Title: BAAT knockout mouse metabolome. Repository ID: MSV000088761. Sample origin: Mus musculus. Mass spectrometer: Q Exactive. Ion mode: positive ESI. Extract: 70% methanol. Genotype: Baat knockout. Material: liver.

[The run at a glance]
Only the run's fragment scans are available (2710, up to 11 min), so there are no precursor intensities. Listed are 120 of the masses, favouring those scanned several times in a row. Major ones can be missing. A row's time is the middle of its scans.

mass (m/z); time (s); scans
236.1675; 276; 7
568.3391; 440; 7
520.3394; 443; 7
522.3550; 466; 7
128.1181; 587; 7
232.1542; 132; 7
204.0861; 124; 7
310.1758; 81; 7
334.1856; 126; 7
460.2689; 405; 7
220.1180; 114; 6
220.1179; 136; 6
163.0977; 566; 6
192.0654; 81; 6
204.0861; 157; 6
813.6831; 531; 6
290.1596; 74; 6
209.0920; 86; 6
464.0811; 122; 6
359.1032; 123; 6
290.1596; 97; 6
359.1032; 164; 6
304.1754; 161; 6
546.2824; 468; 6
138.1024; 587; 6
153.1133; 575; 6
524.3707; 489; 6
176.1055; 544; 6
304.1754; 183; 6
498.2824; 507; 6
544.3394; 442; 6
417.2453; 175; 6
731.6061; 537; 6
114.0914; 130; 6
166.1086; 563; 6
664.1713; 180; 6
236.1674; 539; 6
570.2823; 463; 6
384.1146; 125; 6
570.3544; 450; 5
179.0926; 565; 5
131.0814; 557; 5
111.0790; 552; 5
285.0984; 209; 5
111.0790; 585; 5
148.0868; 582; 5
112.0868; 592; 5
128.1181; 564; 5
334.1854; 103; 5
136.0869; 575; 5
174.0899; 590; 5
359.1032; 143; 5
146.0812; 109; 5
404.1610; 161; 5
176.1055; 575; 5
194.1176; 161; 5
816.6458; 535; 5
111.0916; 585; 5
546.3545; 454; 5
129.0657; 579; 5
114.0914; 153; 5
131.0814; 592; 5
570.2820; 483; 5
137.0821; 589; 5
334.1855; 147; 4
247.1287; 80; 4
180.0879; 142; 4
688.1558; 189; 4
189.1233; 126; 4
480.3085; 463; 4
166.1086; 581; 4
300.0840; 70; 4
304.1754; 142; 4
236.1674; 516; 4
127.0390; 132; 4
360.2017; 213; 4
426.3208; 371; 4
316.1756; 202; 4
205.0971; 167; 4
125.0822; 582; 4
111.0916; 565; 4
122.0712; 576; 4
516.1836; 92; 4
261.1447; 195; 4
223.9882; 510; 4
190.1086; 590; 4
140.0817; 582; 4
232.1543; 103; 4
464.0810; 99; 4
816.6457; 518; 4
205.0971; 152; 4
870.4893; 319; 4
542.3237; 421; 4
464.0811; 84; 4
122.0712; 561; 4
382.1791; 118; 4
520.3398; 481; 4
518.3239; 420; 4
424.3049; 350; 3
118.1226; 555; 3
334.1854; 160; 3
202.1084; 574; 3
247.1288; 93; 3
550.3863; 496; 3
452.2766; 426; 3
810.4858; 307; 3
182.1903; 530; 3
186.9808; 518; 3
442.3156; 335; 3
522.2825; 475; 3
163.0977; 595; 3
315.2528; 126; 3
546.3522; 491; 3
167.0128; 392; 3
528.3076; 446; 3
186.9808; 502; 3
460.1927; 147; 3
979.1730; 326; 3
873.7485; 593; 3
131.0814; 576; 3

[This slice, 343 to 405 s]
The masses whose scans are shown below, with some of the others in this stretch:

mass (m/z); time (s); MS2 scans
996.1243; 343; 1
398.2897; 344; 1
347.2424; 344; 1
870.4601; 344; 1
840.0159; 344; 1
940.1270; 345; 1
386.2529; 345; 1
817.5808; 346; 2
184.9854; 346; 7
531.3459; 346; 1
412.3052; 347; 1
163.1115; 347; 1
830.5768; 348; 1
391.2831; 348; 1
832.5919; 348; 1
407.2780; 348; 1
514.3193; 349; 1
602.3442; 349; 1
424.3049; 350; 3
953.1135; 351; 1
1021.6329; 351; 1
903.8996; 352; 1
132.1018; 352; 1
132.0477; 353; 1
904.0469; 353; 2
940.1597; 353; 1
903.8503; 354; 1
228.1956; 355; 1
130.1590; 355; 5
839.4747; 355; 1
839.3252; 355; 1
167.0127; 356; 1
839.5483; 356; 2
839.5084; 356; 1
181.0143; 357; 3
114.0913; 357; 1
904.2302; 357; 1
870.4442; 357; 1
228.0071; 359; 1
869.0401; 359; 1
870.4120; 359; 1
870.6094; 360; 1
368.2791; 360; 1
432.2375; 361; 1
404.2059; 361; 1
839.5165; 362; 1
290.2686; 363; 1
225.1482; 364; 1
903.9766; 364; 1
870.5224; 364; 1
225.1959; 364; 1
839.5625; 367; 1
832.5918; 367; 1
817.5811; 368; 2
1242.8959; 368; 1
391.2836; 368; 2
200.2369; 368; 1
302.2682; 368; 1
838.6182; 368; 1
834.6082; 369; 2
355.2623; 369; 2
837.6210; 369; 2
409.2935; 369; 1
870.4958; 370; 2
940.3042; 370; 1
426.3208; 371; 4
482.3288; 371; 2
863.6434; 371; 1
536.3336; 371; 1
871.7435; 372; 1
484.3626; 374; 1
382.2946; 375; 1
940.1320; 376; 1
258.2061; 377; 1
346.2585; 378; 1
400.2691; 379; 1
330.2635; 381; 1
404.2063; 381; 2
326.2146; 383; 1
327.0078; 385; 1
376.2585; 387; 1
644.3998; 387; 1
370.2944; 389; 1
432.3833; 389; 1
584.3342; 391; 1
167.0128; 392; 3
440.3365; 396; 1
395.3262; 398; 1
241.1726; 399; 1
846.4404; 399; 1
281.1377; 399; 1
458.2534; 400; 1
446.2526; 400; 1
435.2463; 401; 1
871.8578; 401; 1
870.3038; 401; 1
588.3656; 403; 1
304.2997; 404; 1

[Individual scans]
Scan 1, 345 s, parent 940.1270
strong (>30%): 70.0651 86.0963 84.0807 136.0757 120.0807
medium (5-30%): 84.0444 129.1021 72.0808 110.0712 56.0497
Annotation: Low-mass fragments fit 136.0757 C8H10NO+, 110.0712 C5H8N3+, 86.0963 C5H12N+, 84.0807 C5H10N+, 84.0444 C4H6NO+, 72.0808 C4H10N+, 70.0651 C4H8N+, 56.0497 C3H6N+. No confident formula. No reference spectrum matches.

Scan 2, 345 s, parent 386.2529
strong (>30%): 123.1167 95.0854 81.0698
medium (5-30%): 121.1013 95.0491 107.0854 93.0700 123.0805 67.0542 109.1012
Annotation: C20H36NO6+; most likely C20H32O6 as [M+NH4]+. No structure assigned.
Assigned peaks:
  67.0542 = C5H7+
  81.0698 = C6H9+
  93.0700 = C7H9+
  95.0491 = C6H7O+
  95.0854 = C7H11+
  107.0854 = C8H11+
  109.1012 = C8H13+
  121.1013 = C9H13+
  123.0805 = C8H11O+
  123.1167 = C9H15+

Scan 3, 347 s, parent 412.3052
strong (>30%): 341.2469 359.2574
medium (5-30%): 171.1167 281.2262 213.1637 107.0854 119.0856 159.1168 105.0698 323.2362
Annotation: [M+NH4]+ of C23H38O5; best candidate, uncertain: Norcholic acid, CC(CC(=O)O)C1CCC2C3C(O)CC4CC(O)CCC4(C)C3CC(O)C12C.
Possible structures for C23H38O5 [M+NH4]+ (probability):
  Norcholic acid, CC(CC(=O)O)C1CCC2C3C(O)CC4CC(O)CCC4(C)C3CC(O)C12C (0.53)
  CC(CCC(=O)O)C1CCC2C1C(O)CC1C2C(O)CC2CC(O)CCC21C (0.08)
  CC(CCC(=O)O)C1CCC2C3C(O)CC4CC(O)CCC4C3CC(O)C12C (0.05)
  Noravicholic acid, CC(CC(=O)O)C1C(O)CC2C3C(O)CC4CC(O)CCC4(C)C3CCC21C (0.04)
  CC(CCC(=O)O)C1C(O)CC2C1CCC1C2C(O)CC2CC(O)CCC21C (0.04)
  not listed (0.26)
Assigned peaks:
  105.0698 = C8H9+
  107.0854 = C8H11+
  119.0856 = C9H11+
  159.1168 = C12H15+
  171.1167 = C13H15+
  213.1637 = C16H21+
  281.2262 = C21H29+
  323.2362 = C23H31O+
  341.2469 = C23H33O2+
  359.2574 = C23H35O3+

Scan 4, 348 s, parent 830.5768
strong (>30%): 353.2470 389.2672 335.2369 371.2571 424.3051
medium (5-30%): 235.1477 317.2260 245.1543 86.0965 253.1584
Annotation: [2M+NH4]+ of C24H38O5; best candidate, uncertain: 3-Dehydrocholic acid, CC(CCC(=O)O)C1CCC2C3C(O)CC4CC(=O)CCC4(C)C3CC(O)C12C. Another ion of the same compound would help confirm this.
Assigned peaks:
  86.0965 = C5H12N+
  235.1477 = C18H19+
  245.1543 = C16H21O2+
  253.1584 = C18H21O+
  317.2260 = C24H29+
  335.2369 = C24H31O+
  353.2470 = C24H33O2+
  371.2571 = C24H35O3+
  389.2672 = C24H37O4+
  424.3051 = C24H42NO5+

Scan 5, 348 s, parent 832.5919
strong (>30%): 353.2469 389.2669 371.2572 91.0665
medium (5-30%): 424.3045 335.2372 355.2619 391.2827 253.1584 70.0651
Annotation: Tentative composition C48H82NO10+. This scan alone may not settle the call.
Assigned peaks:
  253.1584 = C18H21O+
  335.2372 = C24H31O+
  353.2469 = C24H33O2+
  355.2619 = C24H35O2+
  371.2572 = C24H35O3+
  389.2669 = C24H37O4+
  391.2827 = C24H39O4+
  424.3045 = C24H42NO5+

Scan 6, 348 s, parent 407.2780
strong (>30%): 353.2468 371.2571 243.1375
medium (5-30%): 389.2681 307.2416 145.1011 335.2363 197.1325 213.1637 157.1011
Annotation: Elutes with scan 4, and the two masses fit one molecule, C24H38O5, as [2M+NH4]+ there and [M+H]+ here. Without that clue: [M+H]+, C24H38O5, CC(CCC(=O)O)C1CCC2C3C(O)CC4CC(O)CCC4(C)C3CC(=O)C12C, 3-alpha-7-beta-12-keto [level 2].
Assigned peaks:
  145.1011 = C11H13+
  157.1011 = C12H13+
  197.1325 = C15H17+
  213.1637 = C16H21+
  307.2416 = C23H31+
  335.2363 = C24H31O+
  353.2468 = C24H33O2+
  371.2571 = C24H35O3+
  389.2681 = C24H37O4+

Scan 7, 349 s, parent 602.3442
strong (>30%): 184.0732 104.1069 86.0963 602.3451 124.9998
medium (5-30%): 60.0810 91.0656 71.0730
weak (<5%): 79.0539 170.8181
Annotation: Likely the lipid PC 22:4;O (C30H52NO9P, [M+H]+).
Assigned peaks:
  60.0810 = C3H10N+
  86.0963 = C5H12N+
  104.1069 = C5H14NO+
  124.9998 = C2H6O4P+
  184.0732 = C5H15NO4P+
  602.3451 = precursor

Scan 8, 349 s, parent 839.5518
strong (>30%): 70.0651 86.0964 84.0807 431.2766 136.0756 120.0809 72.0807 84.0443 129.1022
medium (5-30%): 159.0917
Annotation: Low-mass fragments fit 159.0917 C10H11N2+, 136.0756 C8H10NO+, 86.0964 C5H12N+, 84.0807 C5H10N+, 84.0443 C4H6NO+, 72.0807 C4H10N+, 70.0651 C4H8N+. No confident formula. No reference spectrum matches.

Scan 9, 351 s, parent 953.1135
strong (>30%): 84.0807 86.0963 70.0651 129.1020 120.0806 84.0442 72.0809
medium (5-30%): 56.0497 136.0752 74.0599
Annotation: Low-mass fragments fit 86.0963 C5H12N+, 84.0807 C5H10N+, 84.0442 C4H6NO+, 74.0599 C3H8NO+, 72.0809 C4H10N+, 70.0651 C4H8N+, 56.0497 C3H6N+. No confident formula. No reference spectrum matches.

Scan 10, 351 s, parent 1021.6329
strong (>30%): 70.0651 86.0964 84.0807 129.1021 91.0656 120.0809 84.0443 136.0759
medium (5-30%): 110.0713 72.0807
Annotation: Low-mass fragments fit 136.0759 C8H10NO+, 110.0713 C5H8N3+, 86.0964 C5H12N+, 84.0807 C5H10N+, 84.0443 C4H6NO+, 72.0807 C4H10N+, 70.0651 C4H8N+. No confident formula. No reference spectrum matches.

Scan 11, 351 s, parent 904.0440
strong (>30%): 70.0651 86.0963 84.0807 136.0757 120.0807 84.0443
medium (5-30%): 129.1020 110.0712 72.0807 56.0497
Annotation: Low-mass fragments fit 136.0757 C8H10NO+, 110.0712 C5H8N3+, 86.0963 C5H12N+, 84.0807 C5H10N+, 84.0443 C4H6NO+, 72.0807 C4H10N+, 70.0651 C4H8N+, 56.0497 C3H6N+. No confident formula. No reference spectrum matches.

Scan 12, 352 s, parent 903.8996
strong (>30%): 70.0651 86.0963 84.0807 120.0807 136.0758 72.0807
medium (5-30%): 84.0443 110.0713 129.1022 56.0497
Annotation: Low-mass fragments fit 136.0758 C8H10NO+, 110.0713 C5H8N3+, 86.0963 C5H12N+, 84.0807 C5H10N+, 84.0443 C4H6NO+, 72.0807 C4H10N+, 70.0651 C4H8N+, 56.0497 C3H6N+. No confident formula. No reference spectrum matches.

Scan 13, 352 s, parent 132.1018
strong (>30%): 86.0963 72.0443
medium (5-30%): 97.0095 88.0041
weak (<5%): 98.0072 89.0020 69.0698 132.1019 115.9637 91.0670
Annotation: Tentatively Leucine, CC(C)CC(N)C(=O)O or a related isomer (C6H13NO2, [M+H]+). Likely class: Carboxylic acids and derivatives.
Assigned peaks:
  72.0443 = C3H6NO+
  86.0963 = C5H12N+
  132.1019 = precursor

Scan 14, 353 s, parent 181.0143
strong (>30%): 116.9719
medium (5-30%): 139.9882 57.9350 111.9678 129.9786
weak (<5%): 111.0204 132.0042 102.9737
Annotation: Likely inorganic or metal-containing ion.

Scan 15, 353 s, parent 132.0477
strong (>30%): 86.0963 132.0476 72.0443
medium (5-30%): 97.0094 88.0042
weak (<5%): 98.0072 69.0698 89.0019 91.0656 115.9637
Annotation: Low-mass fragments fit 72.0443 C3H6NO+. No confident formula. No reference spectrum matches.

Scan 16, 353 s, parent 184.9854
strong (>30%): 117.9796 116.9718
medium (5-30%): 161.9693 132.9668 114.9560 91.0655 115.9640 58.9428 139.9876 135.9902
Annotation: Likely inorganic or metal-containing ion.

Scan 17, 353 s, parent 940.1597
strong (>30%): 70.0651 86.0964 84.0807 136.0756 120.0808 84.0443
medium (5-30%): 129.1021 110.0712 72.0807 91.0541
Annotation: Low-mass fragments fit 136.0756 C8H10NO+, 110.0712 C5H8N3+, 91.0541 C7H7+, 86.0964 C5H12N+, 84.0807 C5H10N+, 84.0443 C4H6NO+, 72.0807 C4H10N+, 70.0651 C4H8N+. No confident formula. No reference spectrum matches.

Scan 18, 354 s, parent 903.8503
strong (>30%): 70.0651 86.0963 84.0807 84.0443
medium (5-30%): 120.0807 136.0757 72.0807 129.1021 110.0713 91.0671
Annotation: Low-mass fragments fit 136.0757 C8H10NO+, 110.0713 C5H8N3+, 86.0963 C5H12N+, 84.0807 C5H10N+, 84.0443 C4H6NO+, 72.0807 C4H10N+, 70.0651 C4H8N+. No confident formula. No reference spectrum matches.

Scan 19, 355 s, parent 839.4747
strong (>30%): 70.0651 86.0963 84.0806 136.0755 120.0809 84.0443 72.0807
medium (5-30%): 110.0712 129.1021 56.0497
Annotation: Low-mass fragments fit 136.0755 C8H10NO+, 110.0712 C5H8N3+, 86.0963 C5H12N+, 84.0806 C5H10N+, 84.0443 C4H6NO+, 72.0807 C4H10N+, 70.0651 C4H8N+, 56.0497 C3H6N+. No confident formula. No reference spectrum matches.

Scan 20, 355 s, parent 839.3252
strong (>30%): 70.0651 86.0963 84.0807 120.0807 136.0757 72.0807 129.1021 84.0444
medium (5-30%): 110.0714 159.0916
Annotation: Low-mass fragments fit 159.0916 C10H11N2+, 136.0757 C8H10NO+, 110.0714 C5H8N3+, 86.0963 C5H12N+, 84.0807 C5H10N+, 84.0444 C4H6NO+, 72.0807 C4H10N+, 70.0651 C4H8N+. No confident formula. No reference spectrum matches.

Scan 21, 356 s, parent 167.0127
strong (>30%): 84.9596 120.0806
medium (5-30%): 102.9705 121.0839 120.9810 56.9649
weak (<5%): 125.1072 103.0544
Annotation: Probably not a sample metabolite as such: calcium adduct ion, CaC5H7N2O2+.

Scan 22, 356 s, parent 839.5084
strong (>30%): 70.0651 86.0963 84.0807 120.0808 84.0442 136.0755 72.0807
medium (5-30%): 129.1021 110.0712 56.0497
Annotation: Low-mass fragments fit 136.0755 C8H10NO+, 110.0712 C5H8N3+, 86.0963 C5H12N+, 84.0807 C5H10N+, 84.0442 C4H6NO+, 72.0807 C4H10N+, 70.0651 C4H8N+, 56.0497 C3H6N+. No confident formula. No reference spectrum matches.

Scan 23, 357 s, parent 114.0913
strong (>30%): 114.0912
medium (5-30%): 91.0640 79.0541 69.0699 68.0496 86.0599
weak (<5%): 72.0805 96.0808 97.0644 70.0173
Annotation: C6H12NO+; most likely C6H11NO as [M+H]+. No structure assigned.
Possible structures (probability):
  Leucine, CC(C)CC(N)C(=O)O as [M+H-H2O]+ (0.10)
  Caprolactam, OC1=NCCCCC1 as [M+H]+ (0.09)
  Cyclohexanone oxime, ON=C1CCCCC1 as [M+H]+ (0.07)
  not listed (0.74)
Assigned peaks:
  68.0496 = C4H6N+
  69.0699 = C5H9+
  72.0805 = C4H10N+
  79.0541 = C6H7+
  86.0599 = C4H8NO+
  96.0808 = C6H10N+
  97.0644 = C6H9O+
  114.0912 = precursor

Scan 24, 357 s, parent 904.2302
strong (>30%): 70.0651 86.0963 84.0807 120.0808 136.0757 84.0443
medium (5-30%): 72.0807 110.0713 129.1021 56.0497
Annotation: Low-mass fragments fit 136.0757 C8H10NO+, 110.0713 C5H8N3+, 86.0963 C5H12N+, 84.0807 C5H10N+, 84.0443 C4H6NO+, 72.0807 C4H10N+, 70.0651 C4H8N+, 56.0497 C3H6N+. No confident formula. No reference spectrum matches.

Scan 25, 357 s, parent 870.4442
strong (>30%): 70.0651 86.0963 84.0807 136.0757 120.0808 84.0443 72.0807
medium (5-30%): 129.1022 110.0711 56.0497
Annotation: Low-mass fragments fit 136.0757 C8H10NO+, 110.0711 C5H8N3+, 86.0963 C5H12N+, 84.0807 C5H10N+, 84.0443 C4H6NO+, 72.0807 C4H10N+, 70.0651 C4H8N+, 56.0497 C3H6N+. No confident formula. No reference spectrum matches.

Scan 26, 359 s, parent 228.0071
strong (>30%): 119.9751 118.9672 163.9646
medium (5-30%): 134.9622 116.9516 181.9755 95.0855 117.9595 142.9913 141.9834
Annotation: Likely inorganic or metal-containing ion.

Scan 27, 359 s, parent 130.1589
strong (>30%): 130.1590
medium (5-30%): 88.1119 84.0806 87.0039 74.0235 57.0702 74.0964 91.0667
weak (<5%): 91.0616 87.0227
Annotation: Composition C8H20N+; not identified further. May be an in-source fragment.

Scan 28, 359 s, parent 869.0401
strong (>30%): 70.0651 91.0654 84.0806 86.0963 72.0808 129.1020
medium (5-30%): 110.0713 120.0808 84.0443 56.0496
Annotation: Low-mass fragments fit 110.0713 C5H8N3+, 86.0963 C5H12N+, 84.0806 C5H10N+, 84.0443 C4H6NO+, 72.0808 C4H10N+, 70.0651 C4H8N+, 56.0496 C3H6N+. No confident formula. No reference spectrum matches.

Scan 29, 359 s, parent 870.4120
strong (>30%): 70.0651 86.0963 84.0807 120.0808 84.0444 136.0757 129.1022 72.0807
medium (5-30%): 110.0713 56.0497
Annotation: Low-mass fragments fit 136.0757 C8H10NO+, 110.0713 C5H8N3+, 86.0963 C5H12N+, 84.0807 C5H10N+, 84.0444 C4H6NO+, 72.0807 C4H10N+, 70.0651 C4H8N+, 56.0497 C3H6N+. No confident formula. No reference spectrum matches.

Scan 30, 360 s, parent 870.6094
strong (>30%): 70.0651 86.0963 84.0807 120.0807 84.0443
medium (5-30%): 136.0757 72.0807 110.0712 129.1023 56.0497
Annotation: Low-mass fragments fit 136.0757 C8H10NO+, 110.0712 C5H8N3+, 86.0963 C5H12N+, 84.0807 C5H10N+, 84.0443 C4H6NO+, 72.0807 C4H10N+, 70.0651 C4H8N+, 56.0497 C3H6N+. No confident formula. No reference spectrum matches.

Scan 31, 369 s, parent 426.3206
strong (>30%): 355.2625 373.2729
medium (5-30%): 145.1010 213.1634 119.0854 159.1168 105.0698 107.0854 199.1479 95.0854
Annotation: Neutral formula C24H40O5 ([M+NH4]+); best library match cholic acid, SMILES CC(CCC(=O)O)C1CCC2C3C(O)CC4CC(O)CCC4(C)C3CC(O)C12C.
Assigned peaks:
  95.0854 = C7H11+
  105.0698 = C8H9+
  107.0854 = C8H11+
  119.0854 = C9H11+
  145.1010 = C11H13+
  159.1168 = C12H15+
  199.1479 = C15H19+
  213.1634 = C16H21+
  355.2625 = C24H35O2+
  373.2729 = C24H37O3+

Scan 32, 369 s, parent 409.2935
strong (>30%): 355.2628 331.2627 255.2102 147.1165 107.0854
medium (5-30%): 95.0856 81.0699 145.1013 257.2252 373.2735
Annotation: Comes out with scan 31, and together they fit one molecule, C24H40O5, as [M+NH4]+ there and [M+H]+ here. The ion is then C24H41O5+.
Assigned peaks:
  81.0699 = C6H9+
  95.0856 = C7H11+
  107.0854 = C8H11+
  145.1013 = C11H13+
  147.1165 = C11H15+
  257.2252 = C19H29+
  331.2627 = C22H35O2+
  355.2628 = C24H35O2+
  373.2735 = C24H37O3+

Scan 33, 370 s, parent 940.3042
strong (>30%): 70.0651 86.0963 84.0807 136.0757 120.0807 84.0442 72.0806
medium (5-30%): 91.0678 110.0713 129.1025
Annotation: Low-mass fragments fit 136.0757 C8H10NO+, 110.0713 C5H8N3+, 86.0963 C5H12N+, 84.0807 C5H10N+, 84.0442 C4H6NO+, 72.0806 C4H10N+, 70.0651 C4H8N+. No confident formula. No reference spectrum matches.

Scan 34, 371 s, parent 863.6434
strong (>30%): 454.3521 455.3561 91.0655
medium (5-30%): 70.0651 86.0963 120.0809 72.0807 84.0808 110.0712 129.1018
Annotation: Low-mass fragments fit 110.0712 C5H8N3+, 86.0963 C5H12N+, 84.0808 C5H10N+, 72.0807 C4H10N+, 70.0651 C4H8N+. No confident formula. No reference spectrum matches.

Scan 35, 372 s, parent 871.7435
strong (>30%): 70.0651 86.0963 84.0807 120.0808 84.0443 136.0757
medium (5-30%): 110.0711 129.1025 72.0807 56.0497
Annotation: Low-mass fragments fit 136.0757 C8H10NO+, 110.0711 C5H8N3+, 86.0963 C5H12N+, 84.0807 C5H10N+, 84.0443 C4H6NO+, 72.0807 C4H10N+, 70.0651 C4H8N+, 56.0497 C3H6N+. No confident formula. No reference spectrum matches.

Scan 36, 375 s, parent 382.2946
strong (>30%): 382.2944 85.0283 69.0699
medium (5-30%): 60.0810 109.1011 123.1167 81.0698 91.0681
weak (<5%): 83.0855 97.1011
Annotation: Composition C22H40NO4+; not identified further.
Assigned peaks:
  60.0810 = C3H10N+
  69.0699 = C5H9+
  81.0698 = C6H9+
  83.0855 = C6H11+
  85.0283 = C4H5O2+
  97.1011 = C7H13+
  109.1011 = C8H13+
  123.1167 = C9H15+
  382.2944 = precursor

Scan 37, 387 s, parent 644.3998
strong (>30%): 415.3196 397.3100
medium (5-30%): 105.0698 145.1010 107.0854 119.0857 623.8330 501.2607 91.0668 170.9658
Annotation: C33H58NO11+; most likely C33H54O11 as [M+NH4]+. No structure assigned.
Assigned peaks:
  105.0698 = C8H9+
  107.0854 = C8H11+
  119.0857 = C9H11+
  145.1010 = C11H13+
  415.3196 = C27H43O3+

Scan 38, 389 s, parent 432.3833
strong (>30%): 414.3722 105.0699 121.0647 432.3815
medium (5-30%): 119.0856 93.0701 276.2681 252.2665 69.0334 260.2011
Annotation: C28H50NO2+; most likely C28H49NO2 as [M+H]+. No structure assigned.
Possible structures for C28H49NO2 [M+H]+ (probability):
  CCCCCCCCCCCCCCCCCC(O)CC(=O)NCCc1ccccc1 (in silico) (0.07)
  CCCCCCCC(O)CCCCCCCCCCCC(=O)NCCc1ccccc1 (in silico) (0.03)
  not listed (0.90)
Assigned peaks:
  69.0334 = C4H5O+
  93.0701 = C7H9+
  105.0699 = C8H9+
  119.0856 = C9H11+
  121.0647 = C8H9O+
  260.2011 = C17H26NO+
  276.2681 = C19H34N+
  414.3722 = C28H48NO+
  432.3815 = precursor

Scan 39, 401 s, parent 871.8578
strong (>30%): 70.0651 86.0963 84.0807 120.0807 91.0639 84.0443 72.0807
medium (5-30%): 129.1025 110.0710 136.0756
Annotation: Low-mass fragments fit 136.0756 C8H10NO+, 110.0710 C5H8N3+, 86.0963 C5H12N+, 84.0807 C5H10N+, 84.0443 C4H6NO+, 72.0807 C4H10N+, 70.0651 C4H8N+. No confident formula. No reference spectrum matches.

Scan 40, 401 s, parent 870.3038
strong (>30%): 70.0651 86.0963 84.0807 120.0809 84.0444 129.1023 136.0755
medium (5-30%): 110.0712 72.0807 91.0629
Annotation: Low-mass fragments fit 136.0755 C8H10NO+, 110.0712 C5H8N3+, 86.0963 C5H12N+, 84.0807 C5H10N+, 84.0444 C4H6NO+, 72.0807 C4H10N+, 70.0651 C4H8N+. No confident formula. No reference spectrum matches.

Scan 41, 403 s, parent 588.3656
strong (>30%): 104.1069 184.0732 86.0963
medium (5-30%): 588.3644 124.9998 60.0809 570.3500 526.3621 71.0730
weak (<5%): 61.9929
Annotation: [M+H]+ of PC 22:3, C30H54NO8P.
Assigned peaks:
  60.0809 = C3H10N+
  86.0963 = C5H12N+
  104.1069 = C5H14NO+
  124.9998 = C2H6O4P+
  184.0732 = C5H15NO4P+
  588.3644 = precursor

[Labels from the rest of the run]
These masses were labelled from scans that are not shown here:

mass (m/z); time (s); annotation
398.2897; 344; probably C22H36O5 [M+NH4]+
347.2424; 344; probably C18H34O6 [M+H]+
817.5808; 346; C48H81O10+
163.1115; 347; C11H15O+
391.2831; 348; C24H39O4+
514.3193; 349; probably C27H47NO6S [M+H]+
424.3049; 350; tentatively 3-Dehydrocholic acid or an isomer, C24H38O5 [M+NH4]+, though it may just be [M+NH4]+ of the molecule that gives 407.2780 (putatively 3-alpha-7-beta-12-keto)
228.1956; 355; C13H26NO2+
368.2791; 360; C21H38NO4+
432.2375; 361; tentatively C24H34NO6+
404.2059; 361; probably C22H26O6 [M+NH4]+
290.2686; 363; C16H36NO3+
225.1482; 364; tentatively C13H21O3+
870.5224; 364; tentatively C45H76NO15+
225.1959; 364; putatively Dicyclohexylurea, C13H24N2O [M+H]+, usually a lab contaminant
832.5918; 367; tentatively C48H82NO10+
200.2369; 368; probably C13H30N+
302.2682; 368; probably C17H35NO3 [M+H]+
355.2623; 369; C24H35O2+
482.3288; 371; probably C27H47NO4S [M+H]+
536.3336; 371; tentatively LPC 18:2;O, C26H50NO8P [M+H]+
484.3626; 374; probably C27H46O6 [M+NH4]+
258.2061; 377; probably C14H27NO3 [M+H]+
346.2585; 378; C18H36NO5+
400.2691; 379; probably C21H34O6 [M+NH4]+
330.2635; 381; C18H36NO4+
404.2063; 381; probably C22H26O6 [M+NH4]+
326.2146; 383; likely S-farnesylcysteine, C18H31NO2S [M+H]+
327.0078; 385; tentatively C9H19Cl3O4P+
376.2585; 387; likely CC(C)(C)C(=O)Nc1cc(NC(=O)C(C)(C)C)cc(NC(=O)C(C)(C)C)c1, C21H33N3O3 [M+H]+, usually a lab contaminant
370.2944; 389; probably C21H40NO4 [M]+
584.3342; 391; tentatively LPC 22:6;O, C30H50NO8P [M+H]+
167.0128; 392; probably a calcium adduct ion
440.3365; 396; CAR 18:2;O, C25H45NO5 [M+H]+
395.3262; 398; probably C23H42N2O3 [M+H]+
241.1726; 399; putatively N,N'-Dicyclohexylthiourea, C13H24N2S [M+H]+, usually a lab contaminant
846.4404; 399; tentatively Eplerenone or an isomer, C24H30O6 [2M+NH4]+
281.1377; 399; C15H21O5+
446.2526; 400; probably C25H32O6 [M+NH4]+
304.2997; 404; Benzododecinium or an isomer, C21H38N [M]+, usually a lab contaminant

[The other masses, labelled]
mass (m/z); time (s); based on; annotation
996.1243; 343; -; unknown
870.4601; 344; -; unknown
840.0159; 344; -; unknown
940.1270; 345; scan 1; unknown
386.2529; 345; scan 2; probably C20H32O6 [M+NH4]+
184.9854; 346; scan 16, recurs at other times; probably an inorganic or metal-containing ion (perhaps background, or a peak's tail)
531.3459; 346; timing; probably [M+NH4]+ of the molecule that gives 514.3193 (C27H47NO6S)
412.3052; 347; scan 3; tentatively Norcholic acid, C23H38O5 [M+NH4]+
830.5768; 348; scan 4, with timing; tentatively 3-Dehydrocholic acid, C24H38O5 [2M+NH4]+, though it may just be [2M+NH4]+ of the molecule that gives 407.2780 (putatively 3-alpha-7-beta-12-keto)
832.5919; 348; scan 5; tentatively C48H82NO10+
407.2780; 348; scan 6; putatively 3-alpha-7-beta-12-keto, C24H38O5 [M+H]+
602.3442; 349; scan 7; likely PC 22:4;O, C30H52NO9P [M+H]+
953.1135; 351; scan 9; unknown
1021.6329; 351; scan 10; unknown
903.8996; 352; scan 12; unknown
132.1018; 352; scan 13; tentatively Leucine or an isomer, C6H13NO2 [M+H]+
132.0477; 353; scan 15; unknown
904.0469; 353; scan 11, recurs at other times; unknown (perhaps background, or a peak's tail)
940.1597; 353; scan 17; unknown
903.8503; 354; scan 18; unknown
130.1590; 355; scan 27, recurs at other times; probably C8H20N+ (perhaps background, or a peak's tail)
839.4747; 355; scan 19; unknown
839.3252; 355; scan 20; unknown
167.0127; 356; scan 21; probably a calcium adduct ion
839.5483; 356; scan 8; unknown
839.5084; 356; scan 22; unknown
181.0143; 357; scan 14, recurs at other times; probably an inorganic or metal-containing ion (perhaps background, or a peak's tail)
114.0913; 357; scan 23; probably C6H11NO [M+H]+
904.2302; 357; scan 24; unknown
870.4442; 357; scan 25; unknown
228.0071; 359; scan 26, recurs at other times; probably an inorganic or metal-containing ion (perhaps background, or a peak's tail)
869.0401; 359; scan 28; unknown
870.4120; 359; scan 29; unknown
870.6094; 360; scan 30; unknown
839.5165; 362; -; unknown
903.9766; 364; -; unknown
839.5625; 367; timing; probably [2M+Na]+ of the molecule that gives 426.3208 (putatively cholic acid)
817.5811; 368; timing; probably [2M+H]+ of the molecule that gives 426.3208 (putatively cholic acid)
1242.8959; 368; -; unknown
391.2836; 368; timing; probably [M+H-H2O]+ of the molecule that gives 426.3208 (putatively cholic acid)
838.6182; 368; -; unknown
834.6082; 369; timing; probably [2M+NH4]+ of the molecule that gives 426.3208 (putatively cholic acid)
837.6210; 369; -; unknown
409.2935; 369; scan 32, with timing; probably [M+H]+ of the molecule that gives 426.3208 (putatively cholic acid)
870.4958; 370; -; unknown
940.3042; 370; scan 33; unknown
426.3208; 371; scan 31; putatively cholic acid, C24H40O5 [M+NH4]+
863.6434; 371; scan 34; unknown
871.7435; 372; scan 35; unknown
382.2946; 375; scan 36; C22H40NO4+
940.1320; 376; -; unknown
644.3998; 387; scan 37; probably C33H54O11 [M+NH4]+
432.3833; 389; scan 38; probably C28H49NO2 [M+H]+
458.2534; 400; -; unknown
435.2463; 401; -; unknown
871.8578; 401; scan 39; unknown
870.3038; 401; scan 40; unknown
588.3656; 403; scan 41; PC 22:3, C30H54NO8P [M+H]+

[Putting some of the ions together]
- At 349 s, 2 masses probably come from one molecule, C27H47NO6S: 514.3193 [M+H]+ and 531.3459 [M+NH4]+.
- At 371 s, 6 masses probably come from one molecule, putatively cholic acid (C24H40O5): 426.3208 [M+NH4]+, 409.2935 [M+H]+, 391.2836 [M+H-H2O]+, 817.5811 [2M+H]+, 839.5625 [2M+Na]+ and 834.6082 [2M+NH4]+.